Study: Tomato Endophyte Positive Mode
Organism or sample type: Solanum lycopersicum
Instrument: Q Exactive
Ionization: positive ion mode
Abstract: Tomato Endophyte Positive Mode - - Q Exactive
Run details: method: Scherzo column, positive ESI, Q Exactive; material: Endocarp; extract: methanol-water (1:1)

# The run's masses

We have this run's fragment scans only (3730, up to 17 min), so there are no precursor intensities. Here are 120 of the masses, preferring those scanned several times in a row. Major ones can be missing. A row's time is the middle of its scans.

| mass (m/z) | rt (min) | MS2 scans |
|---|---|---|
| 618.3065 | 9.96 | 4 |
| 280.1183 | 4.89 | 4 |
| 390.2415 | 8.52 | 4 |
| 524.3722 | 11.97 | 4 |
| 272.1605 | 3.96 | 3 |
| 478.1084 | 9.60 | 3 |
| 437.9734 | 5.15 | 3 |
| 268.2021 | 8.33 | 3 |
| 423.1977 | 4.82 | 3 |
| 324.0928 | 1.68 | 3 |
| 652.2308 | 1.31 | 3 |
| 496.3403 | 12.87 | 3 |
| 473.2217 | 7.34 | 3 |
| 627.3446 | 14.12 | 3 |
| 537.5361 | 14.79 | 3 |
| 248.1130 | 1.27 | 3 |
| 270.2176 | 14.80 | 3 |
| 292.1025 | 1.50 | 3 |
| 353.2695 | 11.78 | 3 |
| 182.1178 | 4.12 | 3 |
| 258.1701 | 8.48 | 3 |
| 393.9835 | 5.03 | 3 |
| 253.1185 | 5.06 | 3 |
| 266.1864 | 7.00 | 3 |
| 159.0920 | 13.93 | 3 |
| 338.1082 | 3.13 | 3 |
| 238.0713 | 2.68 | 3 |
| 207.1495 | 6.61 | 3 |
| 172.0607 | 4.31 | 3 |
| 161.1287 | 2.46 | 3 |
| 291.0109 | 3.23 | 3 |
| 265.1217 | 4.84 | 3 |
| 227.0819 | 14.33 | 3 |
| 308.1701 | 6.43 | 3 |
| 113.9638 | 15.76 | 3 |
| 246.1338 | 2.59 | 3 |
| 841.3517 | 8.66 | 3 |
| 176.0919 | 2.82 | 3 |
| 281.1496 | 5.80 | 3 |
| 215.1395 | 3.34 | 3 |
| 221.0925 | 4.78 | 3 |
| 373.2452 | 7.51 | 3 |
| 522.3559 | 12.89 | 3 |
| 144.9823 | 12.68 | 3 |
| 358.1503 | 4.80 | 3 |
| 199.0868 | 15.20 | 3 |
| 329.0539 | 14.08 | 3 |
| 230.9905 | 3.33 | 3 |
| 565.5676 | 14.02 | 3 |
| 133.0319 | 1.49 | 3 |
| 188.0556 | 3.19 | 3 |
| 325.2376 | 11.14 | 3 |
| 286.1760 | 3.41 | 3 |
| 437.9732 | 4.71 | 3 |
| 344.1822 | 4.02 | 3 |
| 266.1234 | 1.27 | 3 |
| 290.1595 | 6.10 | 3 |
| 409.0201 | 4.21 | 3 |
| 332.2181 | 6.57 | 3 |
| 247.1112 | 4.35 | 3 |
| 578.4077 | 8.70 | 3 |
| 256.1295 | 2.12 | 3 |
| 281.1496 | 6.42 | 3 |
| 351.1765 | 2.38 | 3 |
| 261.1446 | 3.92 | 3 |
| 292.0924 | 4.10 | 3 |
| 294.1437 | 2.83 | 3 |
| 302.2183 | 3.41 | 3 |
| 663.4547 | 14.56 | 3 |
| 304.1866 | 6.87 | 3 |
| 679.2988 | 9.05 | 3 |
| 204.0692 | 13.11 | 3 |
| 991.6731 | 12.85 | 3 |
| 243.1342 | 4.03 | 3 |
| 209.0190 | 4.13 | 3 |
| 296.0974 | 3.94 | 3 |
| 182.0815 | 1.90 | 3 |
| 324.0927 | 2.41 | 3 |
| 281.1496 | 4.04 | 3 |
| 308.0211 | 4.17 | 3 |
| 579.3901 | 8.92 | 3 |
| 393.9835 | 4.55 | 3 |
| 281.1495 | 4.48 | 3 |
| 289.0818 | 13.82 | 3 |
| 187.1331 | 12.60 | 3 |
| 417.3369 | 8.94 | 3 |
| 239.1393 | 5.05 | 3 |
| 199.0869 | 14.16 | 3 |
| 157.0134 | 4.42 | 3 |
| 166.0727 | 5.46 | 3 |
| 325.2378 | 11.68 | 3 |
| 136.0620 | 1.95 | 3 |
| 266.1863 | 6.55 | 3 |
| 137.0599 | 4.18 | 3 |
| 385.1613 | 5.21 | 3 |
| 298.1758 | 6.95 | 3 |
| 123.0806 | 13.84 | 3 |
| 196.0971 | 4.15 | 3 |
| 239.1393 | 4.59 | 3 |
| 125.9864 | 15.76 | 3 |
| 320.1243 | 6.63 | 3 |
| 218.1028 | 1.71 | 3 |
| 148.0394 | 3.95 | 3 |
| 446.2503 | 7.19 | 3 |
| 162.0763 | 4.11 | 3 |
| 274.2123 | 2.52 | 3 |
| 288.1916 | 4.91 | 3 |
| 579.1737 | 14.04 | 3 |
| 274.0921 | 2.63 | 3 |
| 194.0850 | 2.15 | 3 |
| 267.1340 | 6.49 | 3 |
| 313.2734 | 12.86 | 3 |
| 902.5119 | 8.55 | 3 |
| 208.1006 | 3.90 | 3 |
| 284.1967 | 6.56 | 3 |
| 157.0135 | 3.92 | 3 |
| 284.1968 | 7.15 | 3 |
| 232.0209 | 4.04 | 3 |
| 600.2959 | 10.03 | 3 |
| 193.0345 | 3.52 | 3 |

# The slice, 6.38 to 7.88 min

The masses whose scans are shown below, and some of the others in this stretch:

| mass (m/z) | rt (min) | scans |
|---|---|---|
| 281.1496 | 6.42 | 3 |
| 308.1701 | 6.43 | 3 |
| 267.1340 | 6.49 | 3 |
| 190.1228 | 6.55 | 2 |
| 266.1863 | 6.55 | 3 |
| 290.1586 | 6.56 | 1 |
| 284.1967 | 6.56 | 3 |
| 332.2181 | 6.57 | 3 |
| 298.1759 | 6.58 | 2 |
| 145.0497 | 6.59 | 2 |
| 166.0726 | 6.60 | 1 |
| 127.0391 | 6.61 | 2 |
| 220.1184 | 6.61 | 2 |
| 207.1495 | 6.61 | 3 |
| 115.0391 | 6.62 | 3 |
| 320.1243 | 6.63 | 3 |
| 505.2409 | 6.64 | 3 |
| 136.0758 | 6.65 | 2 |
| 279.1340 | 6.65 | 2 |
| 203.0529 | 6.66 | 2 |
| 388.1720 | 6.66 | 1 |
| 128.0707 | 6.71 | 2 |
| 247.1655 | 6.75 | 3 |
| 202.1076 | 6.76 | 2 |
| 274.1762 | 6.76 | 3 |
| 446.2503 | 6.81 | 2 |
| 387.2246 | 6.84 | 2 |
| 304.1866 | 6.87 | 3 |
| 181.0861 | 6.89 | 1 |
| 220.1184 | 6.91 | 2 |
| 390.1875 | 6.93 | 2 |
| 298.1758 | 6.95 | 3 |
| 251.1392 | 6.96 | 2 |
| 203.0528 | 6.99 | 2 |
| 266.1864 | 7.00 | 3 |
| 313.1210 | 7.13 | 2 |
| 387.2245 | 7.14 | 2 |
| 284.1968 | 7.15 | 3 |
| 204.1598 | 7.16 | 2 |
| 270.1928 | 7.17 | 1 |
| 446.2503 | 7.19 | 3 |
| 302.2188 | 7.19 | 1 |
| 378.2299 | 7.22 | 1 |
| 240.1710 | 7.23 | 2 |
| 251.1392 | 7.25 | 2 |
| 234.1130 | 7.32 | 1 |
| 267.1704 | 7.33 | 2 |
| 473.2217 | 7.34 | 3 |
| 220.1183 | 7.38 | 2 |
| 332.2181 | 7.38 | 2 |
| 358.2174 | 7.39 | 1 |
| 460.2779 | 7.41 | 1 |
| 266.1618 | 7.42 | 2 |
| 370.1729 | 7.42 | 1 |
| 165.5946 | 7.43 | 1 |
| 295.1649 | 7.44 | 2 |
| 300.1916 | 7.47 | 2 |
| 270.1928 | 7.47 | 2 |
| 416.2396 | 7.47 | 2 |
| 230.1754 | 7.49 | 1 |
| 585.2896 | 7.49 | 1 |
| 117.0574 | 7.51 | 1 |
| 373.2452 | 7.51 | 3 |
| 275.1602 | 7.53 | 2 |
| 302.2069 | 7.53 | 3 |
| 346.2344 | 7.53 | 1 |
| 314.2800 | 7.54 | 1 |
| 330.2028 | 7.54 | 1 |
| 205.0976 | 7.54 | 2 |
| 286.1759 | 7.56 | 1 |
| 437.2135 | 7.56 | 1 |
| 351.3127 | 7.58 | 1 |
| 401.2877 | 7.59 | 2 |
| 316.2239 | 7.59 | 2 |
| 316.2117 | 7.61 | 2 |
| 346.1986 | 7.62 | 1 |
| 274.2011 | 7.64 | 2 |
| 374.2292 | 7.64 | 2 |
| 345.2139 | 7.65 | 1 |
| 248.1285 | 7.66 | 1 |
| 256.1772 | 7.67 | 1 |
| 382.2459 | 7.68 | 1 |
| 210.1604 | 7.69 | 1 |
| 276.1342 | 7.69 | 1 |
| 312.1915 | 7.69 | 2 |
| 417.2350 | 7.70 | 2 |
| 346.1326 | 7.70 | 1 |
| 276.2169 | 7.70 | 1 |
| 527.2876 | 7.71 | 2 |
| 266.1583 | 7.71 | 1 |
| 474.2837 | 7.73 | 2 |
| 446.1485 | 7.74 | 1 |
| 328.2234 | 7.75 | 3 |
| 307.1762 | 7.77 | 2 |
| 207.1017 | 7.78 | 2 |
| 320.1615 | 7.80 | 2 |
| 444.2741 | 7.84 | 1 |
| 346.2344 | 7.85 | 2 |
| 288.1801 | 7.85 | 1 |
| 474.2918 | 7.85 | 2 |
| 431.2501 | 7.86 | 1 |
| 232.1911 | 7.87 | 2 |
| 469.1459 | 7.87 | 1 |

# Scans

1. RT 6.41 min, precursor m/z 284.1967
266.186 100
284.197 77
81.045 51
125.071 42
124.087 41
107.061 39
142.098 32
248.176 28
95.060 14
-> Likely formula C14H25N3O3 ([M+H]+, ion C14H26N3O3+).
Possible structures for C14H25N3O3 [M+H]+ (probability):
  CCCCCC(O)CC(=O)NC(CO)Cc1cnc[nH]1 (in silico): 7%
  CCC(O)CCCCC(=O)NC(CO)Cc1cnc[nH]1 (in silico): 3%
  O=C(CCCCCCCO)NC(CO)Cc1cnc[nH]1 (in silico): 3%
  other: 87%
Fragment ions:
  81.045 C4H5N2+
  95.060 C5H7N2+
  107.061 C6H7N2+
  124.087 C6H10N3+
  125.071 C6H9N2O+
  142.098 C6H12N3O+
  248.176 C14H22N3O+ loss of 2 H2O
  266.186 C14H24N3O2+ loss of H2O
  284.197 C14H26N3O3+ precursor

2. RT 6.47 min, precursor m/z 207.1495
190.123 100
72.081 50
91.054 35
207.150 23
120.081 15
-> Likely formula C12H18N2O ([M+H]+, ion C12H19N2O+). Class: Benzene and substituted derivatives.
Possible structures for C12H18N2O [M+H]+ (probability):
  N-(4-aminobutyl)-2-phenylacetamide, NCCCCNC(=O)Cc1ccccc1 (in silico): 22%
  other: 78%
Fragment ions:
  72.081 C4H10N+
  91.054 C7H7+
  120.081 C8H10N+ loss of C4H9NO
  190.123 C12H16NO+ loss of NH3
  207.150 C12H19N2O+ precursor

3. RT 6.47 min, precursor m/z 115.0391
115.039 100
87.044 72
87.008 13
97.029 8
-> The ion is C5H7O3+.
Fragment ions:
  87.008 C3H3O3+ loss of C2H4
  87.044 C4H7O2+ loss of CO
  97.029 C5H5O2+ loss of H2O
  115.039 C5H7O3+ precursor

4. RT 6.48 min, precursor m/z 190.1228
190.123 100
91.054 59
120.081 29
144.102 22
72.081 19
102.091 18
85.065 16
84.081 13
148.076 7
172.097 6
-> Elutes with scan 2, and the two masses fit one molecule, C12H18N2O, as [M+H]+ there and [M+H-NH3]+ here. So this ion is probably C12H16NO+.
Fragment ions:
  72.081 C4H10N+
  84.081 C5H10N+
  85.065 C5H9O+
  91.054 C7H7+ loss of C5H9NO
  102.091 C5H12NO+ loss of C7H4
  120.081 C8H10N+ loss of C4H6O
  148.076 C9H10NO+ loss of C3H6
  190.123 C12H16NO+ precursor

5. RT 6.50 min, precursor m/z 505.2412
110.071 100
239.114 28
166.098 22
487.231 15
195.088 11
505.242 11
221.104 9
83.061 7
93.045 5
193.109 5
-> Likely formula C23H32N6O7 ([M+H]+, ion C23H33N6O7+).
Possible structures for C23H32N6O7 [M+H]+ (probability):
  CC(O)C(NC(=O)C(N)Cc1cnc[nH]1)C(=O)NC(C(=O)NC(Cc1ccccc1)C(=O)O)C(C)O (in silico): 18%
  other: 82%
Fragment ions:
  83.061 C4H7N2+
  93.045 C5H5N2+
  110.071 C5H8N3+
  166.098 C8H12N3O+
  193.109 C9H13N4O+
  195.088 C8H11N4O2+
  221.104 C10H13N4O2+
  239.114 C10H15N4O3+
  487.231 C23H31N6O6+ loss of H2O
  505.242 C23H33N6O7+ precursor

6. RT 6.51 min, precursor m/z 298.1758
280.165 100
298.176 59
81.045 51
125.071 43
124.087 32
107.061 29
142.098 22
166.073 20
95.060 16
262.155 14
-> Likely formula C14H23N3O4 ([M+H]+, ion C14H24N3O4+).
Possible structures for C14H23N3O4 [M+H]+ (probability):
  O=C(O)CCCCCCC(=O)NC(CO)Cc1cnc[nH]1 (in silico): 17%
  other: 83%
Fragment ions:
  81.045 C4H5N2+
  95.060 C5H7N2+
  107.061 C6H7N2+
  124.087 C6H10N3+
  125.071 C6H9N2O+
  142.098 C6H12N3O+
  262.155 C14H20N3O2+ loss of 2 H2O
  280.165 C14H22N3O3+ loss of H2O
  298.176 C14H24N3O4+ precursor

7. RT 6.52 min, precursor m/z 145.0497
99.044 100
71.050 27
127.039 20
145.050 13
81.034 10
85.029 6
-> The ion is C6H9O4+.
Fragment ions:
  71.050 C4H7O+ loss of C2H2O3
  81.034 C5H5O+ loss of CH2O2 + H2O
  85.029 C4H5O2+ loss of C2H4O2
  99.044 C5H7O2+ loss of CH2O2
  127.039 C6H7O3+ loss of H2O
  145.050 C6H9O4+ precursor

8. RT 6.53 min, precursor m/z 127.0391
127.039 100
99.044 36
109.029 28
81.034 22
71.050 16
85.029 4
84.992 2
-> The ion is C6H7O3+.
Fragment ions:
  71.050 C4H7O+ loss of C2O2
  81.034 C5H5O+ loss of CH2O2
  84.992 C3HO3+ loss of C3H6
  85.029 C4H5O2+ loss of C2H2O
  99.044 C5H7O2+ loss of CO
  109.029 C6H5O2+ loss of H2O
  127.039 C6H7O3+ precursor

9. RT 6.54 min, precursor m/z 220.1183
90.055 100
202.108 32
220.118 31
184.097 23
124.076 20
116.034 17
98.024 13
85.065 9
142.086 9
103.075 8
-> [M+H]+ of pantothenic acid (C9H17NO5); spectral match. CC(C)(CO)C(O)C(=O)NCCC(=O)O.
Fragment ions:
  85.065 C5H9O+
  90.055 C3H8NO2+
  98.024 C4H4NO2+
  103.075 C5H11O2+ (*C(O)C(C)(C)CO)
  116.034 C4H6NO3+ (*C(=O)NCCC(=O)O)
  124.076 C7H10NO+
  142.086 C7H12NO2+ loss of C2H6O3
  184.097 C9H14NO3+ loss of 2 H2O
  202.108 C9H16NO4+ loss of H2O
  220.118 C9H18NO5+ precursor

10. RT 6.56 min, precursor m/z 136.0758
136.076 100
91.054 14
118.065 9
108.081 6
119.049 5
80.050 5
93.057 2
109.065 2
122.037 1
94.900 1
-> The ion is C8H10NO+.
Fragment ions:
  80.050 C5H6N+ loss of C3H4O
  91.054 C7H7+ loss of CH3NO
  108.081 C7H10N+ loss of CO
  109.065 C7H9O+ loss of HCN
  118.065 C8H8N+ loss of H2O
  119.049 C8H7O+ loss of NH3
  136.076 C8H10NO+ precursor

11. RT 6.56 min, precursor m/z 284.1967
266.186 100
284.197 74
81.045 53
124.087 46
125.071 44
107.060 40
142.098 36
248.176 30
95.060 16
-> The ion is C14H26N3O3+.
Fragment ions:
  81.045 C4H5N2+
  95.060 C5H7N2+
  107.060 C6H7N2+
  124.087 C6H10N3+
  125.071 C6H9N2O+
  142.098 C6H12N3O+
  248.176 C14H22N3O+ loss of 2 H2O
  266.186 C14H24N3O2+ loss of H2O
  284.197 C14H26N3O3+ precursor

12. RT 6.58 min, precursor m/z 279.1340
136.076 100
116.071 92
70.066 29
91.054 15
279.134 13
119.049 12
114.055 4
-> Level 2: tyrosyl-proline | C14H18N2O4 | [M+H]+ | NC(Cc1ccc(O)cc1)C(=O)N1CCCC1C(=O)O. Compound class: Carboxylic acids and derivatives.
Fragment ions:
  70.066 C4H8N+ pyrrolinium (proline/pyrrolidine immonium)
  91.054 C7H7+ benzyl/tropylium
  114.055 C5H8NO2+ (*N1CCCC1C(=O)O)
  116.071 C5H10NO2+ (*N1CCCC1C(=O)O)
  119.049 C8H7O+
  136.076 C8H10NO+ tyrosine immonium
  279.134 C14H19N2O4+ precursor

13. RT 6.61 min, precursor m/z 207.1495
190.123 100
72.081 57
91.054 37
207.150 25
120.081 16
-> Likely formula C12H18N2O ([M+H]+, ion C12H19N2O+). Class: Benzene and substituted derivatives.
Possible structures for C12H18N2O [M+H]+ (probability):
  N-(4-aminobutyl)-2-phenylacetamide, NCCCCNC(=O)Cc1ccccc1 (in silico): 22%
  other: 78%
Fragment ions:
  72.081 C4H10N+
  91.054 C7H7+
  120.081 C8H10N+ loss of C4H9NO
  190.123 C12H16NO+ loss of NH3
  207.150 C12H19N2O+ precursor

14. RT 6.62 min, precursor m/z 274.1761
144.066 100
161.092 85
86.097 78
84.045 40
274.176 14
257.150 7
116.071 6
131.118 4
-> Likely formula C12H23N3O4 ([M+H]+, ion C12H24N3O4+). Class: Carboxylic acids and derivatives.
Possible structures for C12H23N3O4 [M+H]+ (probability):
  COC(=O)C(CCC(N)=O)NC(=O)C(N)CC(C)C (in silico): 13%
  CCC(C)C(N)C(=O)NC(CCC(N)=O)C(=O)OC (in silico): 5%
  other: 82%
Fragment ions:
  84.045 C4H6NO+
  86.097 C5H12N+
  116.071 C5H10NO2+
  131.118 C6H15N2O+
  144.066 C6H10NO3+
  161.092 C6H13N2O3+
  257.150 C12H21N2O4+ loss of NH3
  274.176 C12H24N3O4+ precursor

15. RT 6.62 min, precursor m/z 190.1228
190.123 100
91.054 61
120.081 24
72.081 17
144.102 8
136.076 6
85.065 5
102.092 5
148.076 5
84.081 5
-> Elutes with scan 2, and the two masses fit one molecule, C12H18N2O, as [M+H]+ there and [M+H-NH3]+ here. The ion is then C12H16NO+.
Fragment ions:
  72.081 C4H10N+
  84.081 C5H10N+
  85.065 C5H9O+
  91.054 C7H7+ loss of C5H9NO
  102.092 C5H12NO+ loss of C7H4
  120.081 C8H10N+ loss of C4H6O
  136.076 C8H10NO+ loss of C4H6
  148.076 C9H10NO+ loss of C3H6
  190.123 C12H16NO+ precursor

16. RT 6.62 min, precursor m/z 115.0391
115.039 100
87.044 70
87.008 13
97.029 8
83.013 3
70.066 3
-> The ion is C5H7O3+.
Fragment ions:
  83.013 C4H3O2+ loss of CH4O
  87.008 C3H3O3+ loss of C2H4
  87.044 C4H7O2+ loss of CO
  97.029 C5H5O2+ loss of H2O
  115.039 C5H7O3+ precursor

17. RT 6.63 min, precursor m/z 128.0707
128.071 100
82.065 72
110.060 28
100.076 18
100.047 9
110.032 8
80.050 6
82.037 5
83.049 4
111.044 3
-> The ion is C6H10NO2+.
Fragment ions:
  80.050 C5H6N+ loss of CH4O2
  82.065 C5H8N+ loss of CH2O2
  83.049 C5H7O+ loss of CH3NO
  100.076 C5H10NO+ loss of CO
  110.060 C6H8NO+ loss of H2O
  111.044 C6H7O2+ loss of NH3
  128.071 C6H10NO2+ precursor

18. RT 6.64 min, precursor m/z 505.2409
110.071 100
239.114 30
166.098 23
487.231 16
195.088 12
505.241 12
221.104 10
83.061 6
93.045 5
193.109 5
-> Likely formula C23H32N6O7 ([M+H]+, ion C23H33N6O7+). Class: Polypeptides.
Possible structures for C23H32N6O7 [M+H]+ (probability):
  CC(O)C(NC(=O)C(N)Cc1cnc[nH]1)C(=O)NC(C(=O)NC(Cc1ccccc1)C(=O)O)C(C)O (in silico): 18%
  other: 82%
Fragment ions:
  83.061 C4H7N2+
  93.045 C5H5N2+
  110.071 C5H8N3+
  166.098 C8H12N3O+
  193.109 C9H13N4O+
  195.088 C8H11N4O2+
  221.104 C10H13N4O2+
  239.114 C10H15N4O3+
  487.231 C23H31N6O6+ loss of H2O
  505.241 C23H33N6O7+ precursor

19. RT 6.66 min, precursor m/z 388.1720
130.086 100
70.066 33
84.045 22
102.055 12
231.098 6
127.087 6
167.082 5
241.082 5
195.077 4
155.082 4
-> Candidate ion formulas, none certain: C16H26N3O8+, score 0.54. If right, neutral C16H25N3O8, [M+H]+. Assuming C16H26N3O8+: fragment formulas: 241.082 C10H13N2O5+, 231.098 C9H15N2O5+, 195.077 C9H11N2O3+, 167.082 C8H11N2O2+, 155.082 C7H11N2O2+, 130.086 C6H12NO2+, 127.087 C6H11N2O+, 102.055 C4H8NO2+, 84.045 C4H6NO+, 70.066 C4H8N+.

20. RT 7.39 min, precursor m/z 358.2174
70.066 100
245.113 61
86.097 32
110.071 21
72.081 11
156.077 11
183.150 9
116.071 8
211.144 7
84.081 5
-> By mass alone: 156.077 C6H10N3O2+, 116.071 C5H10NO2+, 110.071 C5H8N3+, 86.097 C5H12N+, 84.081 C5H10N+, 72.081 C4H10N+, 70.066 C4H8N+. Possible markers: 110.071 (histidine immonium), 86.097 (leucine or isoleucine immonium), 70.066 (proline immonium).

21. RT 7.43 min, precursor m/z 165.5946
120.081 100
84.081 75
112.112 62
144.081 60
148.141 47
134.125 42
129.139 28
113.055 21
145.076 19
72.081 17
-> No annotation.

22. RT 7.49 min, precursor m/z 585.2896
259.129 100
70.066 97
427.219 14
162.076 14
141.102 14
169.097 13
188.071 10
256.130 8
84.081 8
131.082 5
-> By mass alone: 169.097 C8H13N2O2+, 141.102 C7H13N2O+, 131.082 C5H11N2O2+, 84.081 C5H10N+, 70.066 C4H8N+. Possible markers: 70.066 (proline immonium).

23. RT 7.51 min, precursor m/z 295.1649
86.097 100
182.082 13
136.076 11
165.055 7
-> Tentatively H-Leu-Tyr-OH, CC(C)CC(N)C(=O)NC(Cc1ccc(O)cc1)C(=O)O or a related isomer (C15H22N2O4, [M+H]+). Class: Carboxylic acids and derivatives.
Fragment ions:
  86.097 C5H12N+
  136.076 C8H10NO+
  165.055 C9H9O3+
  182.082 C9H12NO3+

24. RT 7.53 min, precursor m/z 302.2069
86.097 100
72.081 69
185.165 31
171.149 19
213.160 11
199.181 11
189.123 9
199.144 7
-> Tentatively Ile-Val-Ala, CCC(C)C(N)C(=O)NC(C(=O)NC(C)C(=O)O)C(C)C or a related isomer (C14H27N3O4, [M+H]+).
Possible structures for C14H27N3O4 [M+H]+ (probability):
  Ile-Val-Ala, CCC(C)C(N)C(=O)NC(C(=O)NC(C)C(=O)O)C(C)C: 14%
  Val-Ile-Ala, CCC(C)C(NC(=O)C(N)C(C)C)C(=O)NC(C)C(=O)O: 4%
  Leu-Val-Ala, CC(C)CC(N)C(=O)NC(C(=O)NC(C)C(=O)O)C(C)C: 3%
  other: 79%
Fragment ions:
  72.081 C4H10N+
  86.097 C5H12N+
  171.149 C9H19N2O+
  185.165 C10H21N2O+
  189.123 C8H17N2O3+
  199.144 C10H19N2O2+
  199.181 C11H23N2O+
  213.160 C11H21N2O2+ loss of C3H7NO2

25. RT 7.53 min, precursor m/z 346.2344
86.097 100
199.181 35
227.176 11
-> Tentatively Leu-Leu-Thr, CC(C)CC(N)C(=O)NC(CC(C)C)C(=O)NC(C(=O)O)C(C)O or a related isomer (C16H31N3O5, [M+H]+).
Fragment ions:
  86.097 C5H12N+
  199.181 C11H23N2O+
  227.176 C12H23N2O2+

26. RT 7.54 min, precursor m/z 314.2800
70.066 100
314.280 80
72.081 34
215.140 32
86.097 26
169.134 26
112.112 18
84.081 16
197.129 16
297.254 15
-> Likely formula C17H35N3O2 ([M+H]+, ion C17H36N3O2+).
Fragment ions:
  70.066 C4H8N+
  72.081 C4H10N+
  84.081 C5H10N+
  86.097 C5H12N+
  112.112 C7H14N+
  169.134 C9H17N2O+
  297.254 C17H33N2O2+ loss of NH3
  314.280 C17H36N3O2+ precursor

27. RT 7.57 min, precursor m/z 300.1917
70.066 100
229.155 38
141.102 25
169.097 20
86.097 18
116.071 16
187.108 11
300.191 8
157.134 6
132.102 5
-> Tentatively Ala-Pro-Ile, CCC(C)C(NC(=O)C1CCCN1C(=O)C(C)N)C(=O)O or a related isomer (C14H25N3O4, [M+H]+).
Fragment ions:
  70.066 C4H8N+
  86.097 C5H12N+
  116.071 C5H10NO2+
  132.102 C6H14NO2+
  141.102 C7H13N2O+
  157.134 C8H17N2O+
  169.097 C8H13N2O2+
  187.108 C8H15N2O3+
  229.155 C11H21N2O3+ loss of C3H5NO
  300.191 C14H26N3O4+ precursor

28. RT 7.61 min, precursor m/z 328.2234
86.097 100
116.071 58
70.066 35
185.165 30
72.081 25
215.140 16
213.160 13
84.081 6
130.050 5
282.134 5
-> Likely formula C16H29N3O4 ([M+H]+, ion C16H30N3O4+).
Possible structures for C16H29N3O4 [M+H]+ (probability):
  Ile-Val-Pro, CCC(C)C(N)C(=O)NC(C(=O)N1CCCC1C(=O)O)C(C)C: 10%
  Val-Ile-Pro, CCC(C)C(NC(=O)C(N)C(C)C)C(=O)N1CCCC1C(=O)O: 8%
  Leu-Val-Pro, CC(C)CC(N)C(=O)NC(C(=O)N1CCCC1C(=O)O)C(C)C: 6%
  Val-Leu-Pro, CC(C)CC(NC(=O)C(N)C(C)C)C(=O)N1CCCC1C(=O)O: 4%
  other: 72%
Fragment ions:
  70.066 C4H8N+
  72.081 C4H10N+
  84.081 C5H10N+
  86.097 C5H12N+
  116.071 C5H10NO2+
  130.050 C5H8NO3+
  185.165 C10H21N2O+
  213.160 C11H21N2O2+
  215.140 C10H19N2O3+

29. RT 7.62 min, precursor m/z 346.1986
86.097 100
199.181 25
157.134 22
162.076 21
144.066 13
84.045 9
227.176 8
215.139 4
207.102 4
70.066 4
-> Tentative composition C15H28N3O6+.
Fragment ions:
  70.066 C4H8N+
  84.045 C4H6NO+
  86.097 C5H12N+
  144.066 C6H10NO3+
  157.134 C8H17N2O+
  162.076 C6H12NO4+
  199.181 C11H23N2O+
  207.102 C12H15O3+
  215.139 C10H19N2O3+
  227.176 C12H23N2O2+

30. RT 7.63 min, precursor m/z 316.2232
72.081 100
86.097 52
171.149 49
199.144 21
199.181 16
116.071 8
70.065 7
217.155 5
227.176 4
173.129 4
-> Likely CC(C)C(N)C(=O)NC(C(=O)NC(C(=O)O)C(C)C)C(C)C or a close isomer (C15H29N3O4, [M+H]+). Class: Polypeptides.
Fragment ions:
  70.065 C4H8N+
  72.081 C4H10N+
  86.097 C5H12N+
  116.071 C5H10NO2+
  171.149 C9H19N2O+
  173.129 C8H17N2O2+
  199.144 C10H19N2O2+
  199.181 C11H23N2O+
  217.155 C10H21N2O3+ loss of C5H9NO
  227.176 C12H23N2O2+ loss of C3H7NO2

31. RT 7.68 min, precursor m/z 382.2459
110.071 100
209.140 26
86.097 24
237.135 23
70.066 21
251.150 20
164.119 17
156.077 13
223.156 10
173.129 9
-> Tentatively CCC(C)C(NC(=O)C(Cc1cnc[nH]1)NC(=O)C(N)CC(C)C)C(=O)O or a related isomer (C18H31N5O4, [M+H]+). A better scan would help confirm this.
Fragment ions:
  70.066 C4H8N+
  86.097 C5H12N+
  110.071 C5H8N3+
  156.077 C6H10N3O2+
  164.119 C9H14N3+
  173.129 C8H17N2O2+
  209.140 C10H17N4O+
  223.156 C11H19N4O+
  237.135 C11H17N4O2+
  251.150 C12H19N4O2+

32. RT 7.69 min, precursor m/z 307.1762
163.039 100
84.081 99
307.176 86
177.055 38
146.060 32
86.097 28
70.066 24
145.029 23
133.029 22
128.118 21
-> Tentatively Feruloyl agmatine, COc1cc(C=CC(=O)NCCCCNC(=N)N)ccc1O or a related isomer (C15H22N4O3, [M+H]+).
Possible structures for C15H22N4O3 [M+H]+ (probability):
  Feruloyl agmatine, COc1cc(C=CC(=O)NCCCCNC(=N)N)ccc1O: 25%
  other: 75%
Fragment ions:
  70.066 C4H8N+
  84.081 C5H10N+
  86.097 C5H12N+
  128.118 C6H14N3+
  133.029 C8H5O2+
  145.029 C9H5O2+
  146.060 C9H8NO+
  163.039 C9H7O3+
  177.055 C10H9O3+
  307.176 C15H23N4O3+ precursor

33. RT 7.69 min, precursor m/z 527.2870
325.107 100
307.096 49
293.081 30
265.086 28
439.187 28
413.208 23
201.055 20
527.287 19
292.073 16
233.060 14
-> Tentative composition C28H39N4O6+. A better scan would help confirm this.
Possible structures for C28H38N4O6 [M+H]+ (probability):
  O=C(C=Cc1ccc(O)c(O)c1)NCCCNCCCCNCCCNC(=O)C=Cc1ccc(O)c(O)c1: 39%
  NCCCNCCCCN(CCCNC(=O)C=Cc1ccc(O)c(O)c1)C(=O)C=Cc1ccc(O)c(O)c1: 3%
  other: 58%
Fragment ions:
  201.055 C12H9O3+
  233.060 C16H9O2+
  265.086 C17H13O3+
  292.073 C18H12O4+•
  293.081 C18H13O4+
  307.096 C19H15O4+
  325.107 C19H17O5+
  413.208 C23H29N2O5+
  439.187 C24H27N2O6+ loss of C4H12N2
  527.287 C28H39N4O6+ precursor

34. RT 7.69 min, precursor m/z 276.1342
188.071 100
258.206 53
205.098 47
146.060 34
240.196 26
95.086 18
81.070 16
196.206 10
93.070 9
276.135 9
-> Tentatively Alanyl-tryptophan, CC(N)C(=O)NC(Cc1c[nH]c2ccccc12)C(=O)O or a related isomer (C14H17N3O3, [M+H]+). Class: Carboxylic acids and derivatives.
Fragment ions:
  81.070 C6H9+
  93.070 C7H9+
  95.086 C7H11+
  146.060 C9H8NO+
  188.071 C11H10NO2+ loss of C3H8N2O
  205.098 C11H13N2O2+ loss of C3H5NO
  276.135 C14H18N3O3+ precursor

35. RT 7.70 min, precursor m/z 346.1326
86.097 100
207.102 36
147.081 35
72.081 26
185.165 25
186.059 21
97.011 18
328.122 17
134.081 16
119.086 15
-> Likely formula C15H23NO6S ([M+H]+, ion C15H24NO6S+). A better scan would help confirm this.
Fragment ions:
  72.081 C4H10N+
  86.097 C5H12N+
  97.011 C5H5S+
  119.086 C9H11+
  134.081 C5H12NO3+
  147.081 C10H11O+
  186.059 C8H12NO2S+
  207.102 C12H15O3+
  328.122 C15H22NO5S+ loss of H2O

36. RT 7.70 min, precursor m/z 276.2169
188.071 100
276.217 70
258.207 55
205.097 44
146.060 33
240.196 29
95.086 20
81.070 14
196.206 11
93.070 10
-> Likely formula C14H29NO4 ([M+H]+, ion C14H30NO4+).

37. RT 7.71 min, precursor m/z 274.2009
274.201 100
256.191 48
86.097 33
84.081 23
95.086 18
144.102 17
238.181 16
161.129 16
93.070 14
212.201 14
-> Tentative composition C14H28NO4+.
Possible structures for C14H27NO4 [M+H]+ (probability):
  CC1NC(CCCCCC(O)CC(=O)O)CCC1O (in silico): 15%
  other: 85%
Fragment ions:
  84.081 C5H10N+
  86.097 C5H12N+
  93.070 C7H9+
  95.086 C7H11+
  144.102 C7H14NO2+
  212.201 C13H26NO+ loss of CH2O3
  238.181 C14H24NO2+ loss of 2 H2O
  256.191 C14H26NO3+ loss of H2O
  274.201 C14H28NO4+ precursor

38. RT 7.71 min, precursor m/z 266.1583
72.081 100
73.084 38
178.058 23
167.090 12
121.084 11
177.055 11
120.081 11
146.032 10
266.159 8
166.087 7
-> Likely Valylphenylalanine, CC(C)C(N)C(=O)NC(Cc1ccccc1)C(=O)O or a close isomer (C14H20N2O3, [M+H]+). Class: Carboxylic acids and derivatives. What was isolated is the M+1 isotope of that ion.

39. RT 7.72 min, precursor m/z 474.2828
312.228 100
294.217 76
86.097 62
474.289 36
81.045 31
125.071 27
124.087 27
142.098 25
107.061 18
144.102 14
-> By mass alone: 144.102 C7H14NO2+, 142.098 C6H12N3O+, 125.071 C6H9N2O+, 124.087 C6H10N3+, 107.061 C6H7N2+, 86.097 C5H12N+, 81.045 C4H5N2+. Possible markers: 86.097 (leucine or isoleucine immonium).

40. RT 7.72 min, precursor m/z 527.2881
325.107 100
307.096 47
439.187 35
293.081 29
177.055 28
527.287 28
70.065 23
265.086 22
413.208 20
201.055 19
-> By mass alone: 70.065 C4H8N+. Possible markers: 70.065 (proline immonium). Candidate ion formulas, none certain: C28H39N4O6+, score 0.13.

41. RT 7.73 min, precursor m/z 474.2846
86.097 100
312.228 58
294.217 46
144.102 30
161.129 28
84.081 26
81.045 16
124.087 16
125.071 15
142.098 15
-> By mass alone: 161.129 C7H17N2O2+, 144.102 C7H14NO2+, 142.098 C6H12N3O+, 125.071 C6H9N2O+, 124.087 C6H10N3+, 86.097 C5H12N+, 84.081 C5H10N+, 81.045 C4H5N2+. Possible markers: 86.097 (leucine or isoleucine immonium), 84.081 (lysine or pipecolate immonium).

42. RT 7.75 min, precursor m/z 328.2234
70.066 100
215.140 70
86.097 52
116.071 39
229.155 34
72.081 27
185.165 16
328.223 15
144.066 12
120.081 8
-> Likely formula C16H29N3O4 ([M+H]+, ion C16H30N3O4+). Class: Carboxylic acids and derivatives.
Possible structures for C16H29N3O4 [M+H]+ (probability):
  Ile-Val-Pro, CCC(C)C(N)C(=O)NC(C(=O)N1CCCC1C(=O)O)C(C)C: 14%
  Leu-Val-Pro, CC(C)CC(N)C(=O)NC(C(=O)N1CCCC1C(=O)O)C(C)C: 6%
  Val-Ile-Pro, CCC(C)C(NC(=O)C(N)C(C)C)C(=O)N1CCCC1C(=O)O: 6%
  other: 74%
Fragment ions:
  70.066 C4H8N+
  72.081 C4H10N+
  86.097 C5H12N+
  116.071 C5H10NO2+
  120.081 C8H10N+
  144.066 C6H10NO3+
  185.165 C10H21N2O+
  215.140 C10H19N2O3+
  229.155 C11H21N2O3+ loss of C5H9NO
  328.223 C16H30N3O4+ precursor

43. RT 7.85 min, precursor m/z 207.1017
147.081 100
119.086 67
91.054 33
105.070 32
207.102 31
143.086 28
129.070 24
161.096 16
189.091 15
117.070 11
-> The ion is C12H15O3+.
Fragment ions:
  91.054 C7H7+
  105.070 C8H9+
  117.070 C9H9+ loss of C3H6O3
  119.086 C9H11+ loss of C3H4O3
  129.070 C10H9+ loss of C2H6O3
  143.086 C11H11+ loss of CH2O2 + H2O
  147.081 C10H11O+ loss of C2H4O2
  161.096 C11H13O+ loss of CH2O2
  189.091 C12H13O2+ loss of H2O
  207.102 C12H15O3+ precursor

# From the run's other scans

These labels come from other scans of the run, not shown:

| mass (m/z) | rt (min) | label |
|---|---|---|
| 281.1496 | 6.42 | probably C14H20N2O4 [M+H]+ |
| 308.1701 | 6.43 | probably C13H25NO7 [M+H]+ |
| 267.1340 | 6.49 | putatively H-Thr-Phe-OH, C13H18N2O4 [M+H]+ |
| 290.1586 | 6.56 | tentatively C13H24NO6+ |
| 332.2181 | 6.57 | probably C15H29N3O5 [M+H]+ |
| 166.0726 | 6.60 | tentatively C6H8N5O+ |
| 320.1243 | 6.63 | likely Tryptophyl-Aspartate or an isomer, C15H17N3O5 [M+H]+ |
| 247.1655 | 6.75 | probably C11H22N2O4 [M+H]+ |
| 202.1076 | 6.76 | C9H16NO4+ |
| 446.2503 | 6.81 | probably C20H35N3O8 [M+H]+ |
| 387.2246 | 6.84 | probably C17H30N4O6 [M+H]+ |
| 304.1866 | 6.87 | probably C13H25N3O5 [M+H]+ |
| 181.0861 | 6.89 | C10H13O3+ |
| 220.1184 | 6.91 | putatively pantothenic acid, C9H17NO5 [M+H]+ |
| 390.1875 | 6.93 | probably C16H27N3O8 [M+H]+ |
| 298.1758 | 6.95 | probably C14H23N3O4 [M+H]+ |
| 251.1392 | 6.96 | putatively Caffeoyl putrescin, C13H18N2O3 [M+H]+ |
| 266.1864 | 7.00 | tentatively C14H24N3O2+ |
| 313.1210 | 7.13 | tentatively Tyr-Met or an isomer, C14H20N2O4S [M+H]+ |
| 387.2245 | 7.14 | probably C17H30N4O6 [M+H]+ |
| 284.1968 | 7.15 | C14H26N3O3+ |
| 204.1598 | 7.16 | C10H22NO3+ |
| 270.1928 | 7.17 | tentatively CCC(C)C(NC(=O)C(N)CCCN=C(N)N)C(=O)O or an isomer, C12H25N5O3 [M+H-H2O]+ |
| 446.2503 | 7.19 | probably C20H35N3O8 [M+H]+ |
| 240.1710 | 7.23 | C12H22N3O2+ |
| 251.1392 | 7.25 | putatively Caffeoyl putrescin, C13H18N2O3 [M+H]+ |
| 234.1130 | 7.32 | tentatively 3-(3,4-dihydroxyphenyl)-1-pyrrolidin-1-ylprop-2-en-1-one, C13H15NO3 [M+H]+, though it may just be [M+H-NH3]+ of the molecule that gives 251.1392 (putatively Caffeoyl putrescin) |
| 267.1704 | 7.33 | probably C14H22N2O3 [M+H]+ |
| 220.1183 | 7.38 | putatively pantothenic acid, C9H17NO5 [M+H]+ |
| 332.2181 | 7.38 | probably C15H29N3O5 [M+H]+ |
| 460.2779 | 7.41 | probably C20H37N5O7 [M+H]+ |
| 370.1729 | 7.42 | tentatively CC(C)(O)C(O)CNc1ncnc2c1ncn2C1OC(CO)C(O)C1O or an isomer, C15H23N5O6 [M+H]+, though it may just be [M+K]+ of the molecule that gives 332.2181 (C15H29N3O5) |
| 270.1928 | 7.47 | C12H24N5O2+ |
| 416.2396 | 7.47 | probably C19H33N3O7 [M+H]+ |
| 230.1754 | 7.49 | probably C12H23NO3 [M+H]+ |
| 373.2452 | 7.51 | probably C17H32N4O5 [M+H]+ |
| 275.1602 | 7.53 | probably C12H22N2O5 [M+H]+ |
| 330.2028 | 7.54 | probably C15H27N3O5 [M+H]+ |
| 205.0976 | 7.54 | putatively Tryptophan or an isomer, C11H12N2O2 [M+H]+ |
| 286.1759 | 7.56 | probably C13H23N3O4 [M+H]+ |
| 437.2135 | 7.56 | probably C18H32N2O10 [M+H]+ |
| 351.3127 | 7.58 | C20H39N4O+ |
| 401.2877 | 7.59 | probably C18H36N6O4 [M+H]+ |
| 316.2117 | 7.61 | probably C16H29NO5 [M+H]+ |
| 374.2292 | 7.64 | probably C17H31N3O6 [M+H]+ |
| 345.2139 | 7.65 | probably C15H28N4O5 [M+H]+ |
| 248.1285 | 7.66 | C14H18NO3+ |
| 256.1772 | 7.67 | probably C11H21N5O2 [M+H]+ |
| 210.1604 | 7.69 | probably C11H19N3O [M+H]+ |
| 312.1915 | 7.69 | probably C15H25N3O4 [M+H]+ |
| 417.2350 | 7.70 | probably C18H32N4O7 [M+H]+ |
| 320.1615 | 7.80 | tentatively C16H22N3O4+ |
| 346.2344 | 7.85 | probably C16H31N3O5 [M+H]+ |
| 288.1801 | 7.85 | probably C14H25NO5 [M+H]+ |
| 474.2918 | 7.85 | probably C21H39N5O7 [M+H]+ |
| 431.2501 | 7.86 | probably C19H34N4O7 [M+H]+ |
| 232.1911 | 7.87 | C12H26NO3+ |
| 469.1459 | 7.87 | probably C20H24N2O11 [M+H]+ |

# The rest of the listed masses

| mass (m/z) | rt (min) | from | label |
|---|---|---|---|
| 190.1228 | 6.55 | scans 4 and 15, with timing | probably [M+H-NH3]+ of the molecule that gives 207.1495 (C12H18N2O) |
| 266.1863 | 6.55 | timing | probably [M+H-H2O]+ of the molecule that gives 284.1967 (C14H25N3O3) |
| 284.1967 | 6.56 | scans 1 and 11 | probably C14H25N3O3 [M+H]+ |
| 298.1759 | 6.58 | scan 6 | probably C14H23N3O4 [M+H]+ |
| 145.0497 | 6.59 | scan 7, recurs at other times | C6H9O4+ (perhaps background, or a peak's tail) |
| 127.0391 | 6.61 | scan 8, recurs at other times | C6H7O3+ (perhaps background, or a peak's tail) |
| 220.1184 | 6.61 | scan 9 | putatively pantothenic acid, C9H17NO5 [M+H]+ |
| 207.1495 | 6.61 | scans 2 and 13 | probably C12H18N2O [M+H]+ |
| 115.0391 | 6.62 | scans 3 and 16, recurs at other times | C5H7O3+ (perhaps background, or a peak's tail) |
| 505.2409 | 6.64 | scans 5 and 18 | probably C23H32N6O7 [M+H]+ |
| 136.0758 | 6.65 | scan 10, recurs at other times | C8H10NO+ (perhaps background, or a peak's tail) |
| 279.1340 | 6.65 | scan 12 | putatively tyrosyl-proline, C14H18N2O4 [M+H]+ |
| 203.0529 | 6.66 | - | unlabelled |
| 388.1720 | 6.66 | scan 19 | unlabelled |
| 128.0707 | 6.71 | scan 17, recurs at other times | C6H10NO2+ (perhaps background, or a peak's tail) |
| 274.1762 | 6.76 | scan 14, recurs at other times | probably C12H23N3O4 [M+H]+ (perhaps background, or a peak's tail) |
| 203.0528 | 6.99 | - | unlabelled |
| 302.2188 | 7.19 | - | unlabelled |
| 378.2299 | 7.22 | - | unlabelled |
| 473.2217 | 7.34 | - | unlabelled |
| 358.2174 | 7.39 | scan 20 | unlabelled |
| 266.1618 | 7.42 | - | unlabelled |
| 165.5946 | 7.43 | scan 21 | unlabelled |
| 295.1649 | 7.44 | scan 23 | tentatively H-Leu-Tyr-OH or an isomer, C15H22N2O4 [M+H]+ |
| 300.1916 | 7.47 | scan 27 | tentatively Ala-Pro-Ile or an isomer, C14H25N3O4 [M+H]+ |
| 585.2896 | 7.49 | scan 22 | unlabelled |
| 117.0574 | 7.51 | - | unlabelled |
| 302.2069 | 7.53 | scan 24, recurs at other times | tentatively Ile-Val-Ala or an isomer, C14H27N3O4 [M+H]+ (perhaps background, or a peak's tail) |
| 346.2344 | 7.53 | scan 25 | tentatively Leu-Leu-Thr or an isomer, C16H31N3O5 [M+H]+ |
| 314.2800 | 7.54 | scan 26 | probably C17H35N3O2 [M+H]+ |
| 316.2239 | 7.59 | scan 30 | likely CC(C)C(N)C(=O)NC(C(=O)NC(C(=O)O)C(C)C)C(C)C or an isomer, C15H29N3O4 [M+H]+ |
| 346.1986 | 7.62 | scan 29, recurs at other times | tentatively C15H28N3O6+ (perhaps background, or a peak's tail) |
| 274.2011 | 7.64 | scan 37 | tentatively C14H28NO4+ |
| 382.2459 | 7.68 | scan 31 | tentatively CCC(C)C(NC(=O)C(Cc1cnc[nH]1)NC(=O)C(N)CC(C)C)C(=O)O or an isomer, C18H31N5O4 [M+H]+ |
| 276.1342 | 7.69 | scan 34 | tentatively Alanyl-tryptophan or an isomer, C14H17N3O3 [M+H]+ |
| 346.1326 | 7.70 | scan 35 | probably C15H23NO6S [M+H]+ |
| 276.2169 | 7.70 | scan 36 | probably C14H29NO4 [M+H]+ |
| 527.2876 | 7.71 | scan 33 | tentatively C28H39N4O6+ |
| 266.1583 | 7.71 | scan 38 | perhaps an isotope peak of C14H21N2O3+ |
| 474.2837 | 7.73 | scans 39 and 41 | unlabelled |
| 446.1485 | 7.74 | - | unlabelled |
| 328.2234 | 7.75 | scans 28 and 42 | probably C16H29N3O4 [M+H]+ |
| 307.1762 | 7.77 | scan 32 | tentatively Feruloyl agmatine or an isomer, C15H22N4O3 [M+H]+ |
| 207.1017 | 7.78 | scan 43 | C12H15O3+ |
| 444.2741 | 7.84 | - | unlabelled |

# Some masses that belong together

- At 6.56 min, 2 masses probably come from one molecule, C14H25N3O3: 284.1967 [M+H]+ and 266.1863 [M+H-H2O]+.
- At 6.61 min, 2 masses probably come from one molecule, C12H18N2O: 207.1495 [M+H]+ and 190.1228 [M+H-NH3]+.